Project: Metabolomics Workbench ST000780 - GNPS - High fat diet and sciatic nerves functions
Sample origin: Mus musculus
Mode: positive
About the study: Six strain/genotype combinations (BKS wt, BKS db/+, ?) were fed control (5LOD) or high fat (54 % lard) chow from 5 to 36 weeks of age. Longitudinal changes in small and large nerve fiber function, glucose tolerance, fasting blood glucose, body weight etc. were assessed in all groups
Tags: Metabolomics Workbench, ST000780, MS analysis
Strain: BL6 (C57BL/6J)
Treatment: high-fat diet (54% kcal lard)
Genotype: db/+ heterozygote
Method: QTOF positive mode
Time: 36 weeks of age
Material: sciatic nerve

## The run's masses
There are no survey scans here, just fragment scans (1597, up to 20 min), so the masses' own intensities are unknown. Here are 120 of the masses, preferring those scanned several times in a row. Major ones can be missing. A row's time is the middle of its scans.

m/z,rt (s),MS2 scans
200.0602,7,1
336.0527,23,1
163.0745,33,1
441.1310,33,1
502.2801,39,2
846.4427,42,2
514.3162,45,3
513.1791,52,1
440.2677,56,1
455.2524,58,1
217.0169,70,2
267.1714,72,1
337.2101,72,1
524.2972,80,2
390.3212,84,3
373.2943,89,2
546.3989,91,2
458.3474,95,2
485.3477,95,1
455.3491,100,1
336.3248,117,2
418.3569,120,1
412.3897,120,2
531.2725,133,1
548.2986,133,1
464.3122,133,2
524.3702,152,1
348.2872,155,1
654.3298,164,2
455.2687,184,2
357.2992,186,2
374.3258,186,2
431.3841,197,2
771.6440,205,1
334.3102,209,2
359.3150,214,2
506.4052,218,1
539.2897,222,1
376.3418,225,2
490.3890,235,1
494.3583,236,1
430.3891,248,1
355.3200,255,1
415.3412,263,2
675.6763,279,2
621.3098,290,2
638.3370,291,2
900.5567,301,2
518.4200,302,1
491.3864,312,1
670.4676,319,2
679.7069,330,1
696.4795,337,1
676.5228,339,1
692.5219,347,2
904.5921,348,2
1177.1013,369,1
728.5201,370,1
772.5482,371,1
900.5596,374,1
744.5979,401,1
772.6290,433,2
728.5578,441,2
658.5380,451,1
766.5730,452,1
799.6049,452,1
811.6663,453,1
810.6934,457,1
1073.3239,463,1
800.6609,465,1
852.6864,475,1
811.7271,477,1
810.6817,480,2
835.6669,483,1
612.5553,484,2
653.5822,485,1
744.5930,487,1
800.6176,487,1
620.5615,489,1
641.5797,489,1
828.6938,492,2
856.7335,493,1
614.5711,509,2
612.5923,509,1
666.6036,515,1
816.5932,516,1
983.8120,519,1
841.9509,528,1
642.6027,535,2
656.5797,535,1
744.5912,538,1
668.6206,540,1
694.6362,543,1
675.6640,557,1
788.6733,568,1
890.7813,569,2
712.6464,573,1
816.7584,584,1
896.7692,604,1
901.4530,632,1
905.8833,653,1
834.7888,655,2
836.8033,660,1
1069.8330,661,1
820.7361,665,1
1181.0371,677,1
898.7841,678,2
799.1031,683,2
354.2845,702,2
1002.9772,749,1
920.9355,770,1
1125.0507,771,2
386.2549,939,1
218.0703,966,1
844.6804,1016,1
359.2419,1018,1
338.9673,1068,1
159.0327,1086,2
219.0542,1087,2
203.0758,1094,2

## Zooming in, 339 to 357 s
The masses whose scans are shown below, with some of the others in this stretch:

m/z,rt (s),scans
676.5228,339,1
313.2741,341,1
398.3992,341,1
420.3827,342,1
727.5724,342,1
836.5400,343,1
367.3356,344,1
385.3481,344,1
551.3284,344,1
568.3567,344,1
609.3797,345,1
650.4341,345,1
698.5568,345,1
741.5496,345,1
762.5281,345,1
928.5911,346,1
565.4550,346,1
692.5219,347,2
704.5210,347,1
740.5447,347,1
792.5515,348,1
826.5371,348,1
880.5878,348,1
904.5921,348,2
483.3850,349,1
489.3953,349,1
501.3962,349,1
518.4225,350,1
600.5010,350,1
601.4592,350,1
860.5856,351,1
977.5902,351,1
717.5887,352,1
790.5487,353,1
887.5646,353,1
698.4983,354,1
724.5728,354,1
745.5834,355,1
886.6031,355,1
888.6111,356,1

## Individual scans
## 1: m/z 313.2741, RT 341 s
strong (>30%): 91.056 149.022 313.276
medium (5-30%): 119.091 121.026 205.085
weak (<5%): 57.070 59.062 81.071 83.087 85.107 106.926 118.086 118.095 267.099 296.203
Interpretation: Tentative composition C19H37O3+. This scan alone may not settle the call.

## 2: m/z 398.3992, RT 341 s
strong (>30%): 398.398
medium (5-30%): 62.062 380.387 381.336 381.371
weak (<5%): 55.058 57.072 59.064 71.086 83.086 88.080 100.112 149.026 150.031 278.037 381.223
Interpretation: Tentative composition C25H52NO2+. This scan alone may not settle the call.

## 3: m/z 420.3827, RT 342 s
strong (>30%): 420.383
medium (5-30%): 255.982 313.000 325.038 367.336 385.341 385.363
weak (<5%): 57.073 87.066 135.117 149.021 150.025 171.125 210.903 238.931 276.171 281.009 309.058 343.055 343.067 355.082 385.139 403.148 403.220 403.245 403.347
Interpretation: Tentative composition C27H50NO2+.

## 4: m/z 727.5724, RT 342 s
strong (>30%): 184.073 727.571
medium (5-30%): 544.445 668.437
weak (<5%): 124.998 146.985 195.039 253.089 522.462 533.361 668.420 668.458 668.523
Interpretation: Formula candidates: C39H81N2NaO6P+ 0.09. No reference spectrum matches.

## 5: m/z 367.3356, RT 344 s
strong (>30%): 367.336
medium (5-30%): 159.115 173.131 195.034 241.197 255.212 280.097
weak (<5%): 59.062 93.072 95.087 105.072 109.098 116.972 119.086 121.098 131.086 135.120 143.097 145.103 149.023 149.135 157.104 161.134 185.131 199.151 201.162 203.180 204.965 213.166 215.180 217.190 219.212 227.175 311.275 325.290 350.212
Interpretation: Composition C27H43+; not identified further.

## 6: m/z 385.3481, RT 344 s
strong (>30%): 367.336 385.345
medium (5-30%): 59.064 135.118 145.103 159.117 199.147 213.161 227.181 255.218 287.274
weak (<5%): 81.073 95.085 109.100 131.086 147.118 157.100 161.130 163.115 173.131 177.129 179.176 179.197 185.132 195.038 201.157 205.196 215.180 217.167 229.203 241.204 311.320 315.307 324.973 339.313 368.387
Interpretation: Tentative composition C27H45O+. Estimated probability 0.88.
Peaks: 95.085 C7H11+; 109.100 C8H13+; 131.086 C10H11+; 135.118 C10H15+; 147.118 C11H15+; 159.117 C12H15+; 177.129 C12H17O+; 185.132 C14H17+; 205.196 C15H25+; 215.180 C16H23+; 227.181 C17H23+; 287.274 C21H35+ (C6H10O lost); 367.336 C27H43+ (H2O lost); 385.345 precursor
Structure candidates, most likely first: Vitamin D3, C=C1CCC(O)CC1=CC=C1CCCC2(C)C1CCC2C(C)CCCC(C)C as [M+H]+ (7%); CC(C)CCCC(C)C1CCC2C3CC4OC45CC(O)CCC5(C)C3CCC12C as [M+H-H2O]+ (5%); Previtamin D3, CC1=C(C=CC2=CCCC3(C)C2CCC3C(C)CCCC(C)C)CC(O)CC1 as [M+H]+ (5%); something else (83%)

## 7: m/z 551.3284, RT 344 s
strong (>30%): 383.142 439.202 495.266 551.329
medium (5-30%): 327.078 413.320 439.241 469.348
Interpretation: [M+H]+ of C34H47O4P; best candidate, uncertain: bis(2,4-ditert-butylphenyl) phenyl phosphate, CC(C)(C)c1ccc(OP(=O)(Oc2ccccc2)Oc2ccc(C(C)(C)C)cc2C(C)(C)C)c(C(C)(C)C)c1. Estimated probability 0.55.
Peaks: 327.078 C18H16O4P+; 383.142 C22H24O4P+; 439.202 C26H32O4P+; 439.241 C27H36O3P+; 469.348 C34H45O+ (H3O3P lost); 495.266 C30H40O4P+ (C4H8 lost); 551.329 precursor
Structure candidates for C34H47O4P [M+H]+, most likely first: bis(2,4-ditert-butylphenyl) phenyl phosphate, CC(C)(C)c1ccc(OP(=O)(Oc2ccccc2)Oc2ccc(C(C)(C)C)cc2C(C)(C)C)c(C(C)(C)C)c1 (55%); something else (45%)

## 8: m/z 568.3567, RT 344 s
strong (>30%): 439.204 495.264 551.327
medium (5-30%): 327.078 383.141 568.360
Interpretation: Elutes with scan 7, and the two masses fit one molecule, C34H47O4P, as [M+H]+ there and [M+NH4]+ here. The ion is then C34H51NO4P+.
Peaks: 327.078 C18H16O4P+; 383.141 C22H24O4P+; 439.204 C26H32O4P+; 495.264 C30H40O4P+ (C4H11N lost); 551.327 C34H48O4P+ (NH3 lost); 568.360 precursor
Structure candidates for C34H47O4P [M+NH4]+, most likely first: bis(2,4-ditert-butylphenyl) phenyl phosphate, CC(C)(C)c1ccc(OP(=O)(Oc2ccccc2)Oc2ccc(C(C)(C)C)cc2C(C)(C)C)c(C(C)(C)C)c1 (22%); CC(C)(C)c1ccc(OP(=O)(Oc2ccc(C(C)(C)C)cc2)Oc2ccc(C(C)(C)C)cc2C(C)(C)C)cc1 (in silico) (12%); something else (66%)

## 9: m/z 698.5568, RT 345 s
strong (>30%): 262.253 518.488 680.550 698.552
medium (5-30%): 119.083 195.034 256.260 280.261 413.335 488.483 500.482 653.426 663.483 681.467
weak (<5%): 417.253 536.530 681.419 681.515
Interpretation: Neutral losses: H2O to 680.550. Formula: undetermined. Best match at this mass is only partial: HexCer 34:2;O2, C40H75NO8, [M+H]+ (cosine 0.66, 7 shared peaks).

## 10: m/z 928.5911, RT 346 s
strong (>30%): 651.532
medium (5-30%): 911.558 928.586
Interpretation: A weak lead: PI 40:6, C49H83O13P, [M+NH4]+. Estimated probability 0.58.

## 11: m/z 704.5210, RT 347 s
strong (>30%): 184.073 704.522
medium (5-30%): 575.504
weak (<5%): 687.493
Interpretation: Likely formula C38H74NO8P ([M+H]+, ion C38H75NO8P+). Estimated probability 0.89.
Peaks: 184.073 C5H15NO4P+; 575.504 C37H67O4+; 704.522 precursor

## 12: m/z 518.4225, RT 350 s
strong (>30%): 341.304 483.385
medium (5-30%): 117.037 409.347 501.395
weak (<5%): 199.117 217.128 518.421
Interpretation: Formula candidates: C32H56NO4+ 0.44. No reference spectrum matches.

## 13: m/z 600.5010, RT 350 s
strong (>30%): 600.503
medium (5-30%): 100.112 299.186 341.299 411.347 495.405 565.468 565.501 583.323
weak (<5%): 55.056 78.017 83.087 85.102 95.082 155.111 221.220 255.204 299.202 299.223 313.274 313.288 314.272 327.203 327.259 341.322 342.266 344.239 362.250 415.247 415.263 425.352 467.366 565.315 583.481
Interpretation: Neutral losses: H2O + NH3 to 565.468. Fragments with one fitting formula: 100.112 C6H14N+, 85.102 C6H13+, 83.087 C6H11+. Formula: undetermined. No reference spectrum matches.

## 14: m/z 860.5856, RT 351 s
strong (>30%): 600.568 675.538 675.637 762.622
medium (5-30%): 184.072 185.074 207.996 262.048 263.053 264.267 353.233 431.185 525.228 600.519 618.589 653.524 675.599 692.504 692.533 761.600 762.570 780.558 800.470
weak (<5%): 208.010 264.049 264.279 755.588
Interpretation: Tentative composition C46H86NO11S+. This scan alone may not settle the call. Estimated probability 0.67.
Peaks: 208.010 C5H6NO8+; 262.048 C13H10O6+•; 263.053 C17H11OS+; 675.599 C40H83O5S+; 692.504 C41H72O6S+•; 761.600 C43H85O8S+ (C3HNO3 lost)

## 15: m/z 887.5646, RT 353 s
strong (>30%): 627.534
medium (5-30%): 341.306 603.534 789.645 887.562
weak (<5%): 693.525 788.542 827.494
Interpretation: A weak lead: PI 38:4, C47H83O13P, [M+H]+. Estimated probability 0.64.
Peaks: 341.306 C21H41O3+; 603.534 C39H71O4+; 627.534 C41H71O4+; 693.525 C41H74O6P+; 887.562 precursor

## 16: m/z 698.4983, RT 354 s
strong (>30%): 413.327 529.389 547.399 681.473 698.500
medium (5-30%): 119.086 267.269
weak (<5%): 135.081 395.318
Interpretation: Tentative composition C42H68NO7+. Estimated probability 0.64.
Peaks: 119.086 C9H11+; 267.269 C18H35O+; 395.318 C24H43O4+; 413.327 C24H45O5+; 529.389 C33H53O5+; 547.399 C33H55O6+; 681.473 C42H65O7+ (NH3 lost); 698.500 precursor
Structure candidates for C42H64O7 [M+NH4]+, most likely first: CCCCCCCCCCCCCCCCCC(=O)OCC(O)C1OC(c2ccc(C)c(C)c2)OC2COC(c3ccc(C)c(C)c3)OC21 (23%); something else (77%)

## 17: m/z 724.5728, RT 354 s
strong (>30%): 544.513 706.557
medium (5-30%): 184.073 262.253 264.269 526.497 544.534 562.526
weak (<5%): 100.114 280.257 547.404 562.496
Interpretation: Composition C42H78NO8+; not identified further. Estimated probability 0.93.
Peaks: 262.253 C18H32N+; 264.269 C18H34N+; 526.497 C36H64NO+; 544.513 C36H66NO2+; 544.534 C33H70NO4+

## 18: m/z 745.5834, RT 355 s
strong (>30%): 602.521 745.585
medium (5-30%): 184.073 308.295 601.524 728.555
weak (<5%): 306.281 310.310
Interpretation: A weak lead: SM 36:2;O3, C41H82N2O7P, [M]+. Estimated probability 0.62.
Peaks: 184.073 C5H15NO4P+; 306.281 C20H36NO+; 308.295 C20H38NO+; 745.585 precursor

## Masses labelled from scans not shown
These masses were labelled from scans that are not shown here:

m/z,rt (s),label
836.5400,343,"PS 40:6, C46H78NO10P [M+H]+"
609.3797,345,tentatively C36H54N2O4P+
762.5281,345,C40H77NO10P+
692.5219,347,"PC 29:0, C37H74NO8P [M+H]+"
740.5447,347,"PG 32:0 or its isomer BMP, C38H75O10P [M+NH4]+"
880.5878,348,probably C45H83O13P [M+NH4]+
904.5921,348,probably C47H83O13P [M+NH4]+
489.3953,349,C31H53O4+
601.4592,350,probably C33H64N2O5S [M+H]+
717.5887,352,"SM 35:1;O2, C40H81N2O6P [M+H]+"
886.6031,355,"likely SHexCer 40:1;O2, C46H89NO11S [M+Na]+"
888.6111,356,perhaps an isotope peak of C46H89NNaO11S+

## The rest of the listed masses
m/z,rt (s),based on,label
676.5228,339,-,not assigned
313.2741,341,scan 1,tentatively C19H37O3+
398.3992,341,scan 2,tentatively C25H52NO2+
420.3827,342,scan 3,tentatively C27H50NO2+
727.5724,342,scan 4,not assigned
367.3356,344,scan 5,probably C27H43+
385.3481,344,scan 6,tentatively C27H45O+
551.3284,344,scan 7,"tentatively bis(2,4-ditert-butylphenyl) phenyl phosphate, C34H47O4P [M+H]+, usually a lab contaminant"
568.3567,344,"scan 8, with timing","probably [M+NH4]+ of the molecule that gives 551.3284 (tentatively bis(2,4-ditert-butylphenyl) phenyl phosphate), usually a lab contaminant"
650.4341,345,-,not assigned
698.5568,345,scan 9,not assigned
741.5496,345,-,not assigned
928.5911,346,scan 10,"tentatively PI 40:6, C49H83O13P [M+NH4]+"
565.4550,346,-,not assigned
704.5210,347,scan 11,probably C38H74NO8P [M+H]+
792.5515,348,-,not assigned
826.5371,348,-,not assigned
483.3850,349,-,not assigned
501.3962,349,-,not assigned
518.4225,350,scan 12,not assigned
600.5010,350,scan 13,not assigned
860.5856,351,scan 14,tentatively C46H86NO11S+
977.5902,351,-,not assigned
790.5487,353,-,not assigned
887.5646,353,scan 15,"tentatively PI 38:4, C47H83O13P [M+H]+"
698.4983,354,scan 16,tentatively C42H68NO7+
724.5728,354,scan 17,C42H78NO8+
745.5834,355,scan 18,"tentatively SM 36:2;O3, C41H82N2O7P [M]+"

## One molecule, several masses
- At 344 s, 2 masses probably come from one molecule, tentatively bis(2,4-ditert-butylphenyl) phenyl phosphate (C34H47O4P), usually a lab contaminant: 551.3284 [M+H]+ and 568.3567 [M+NH4]+.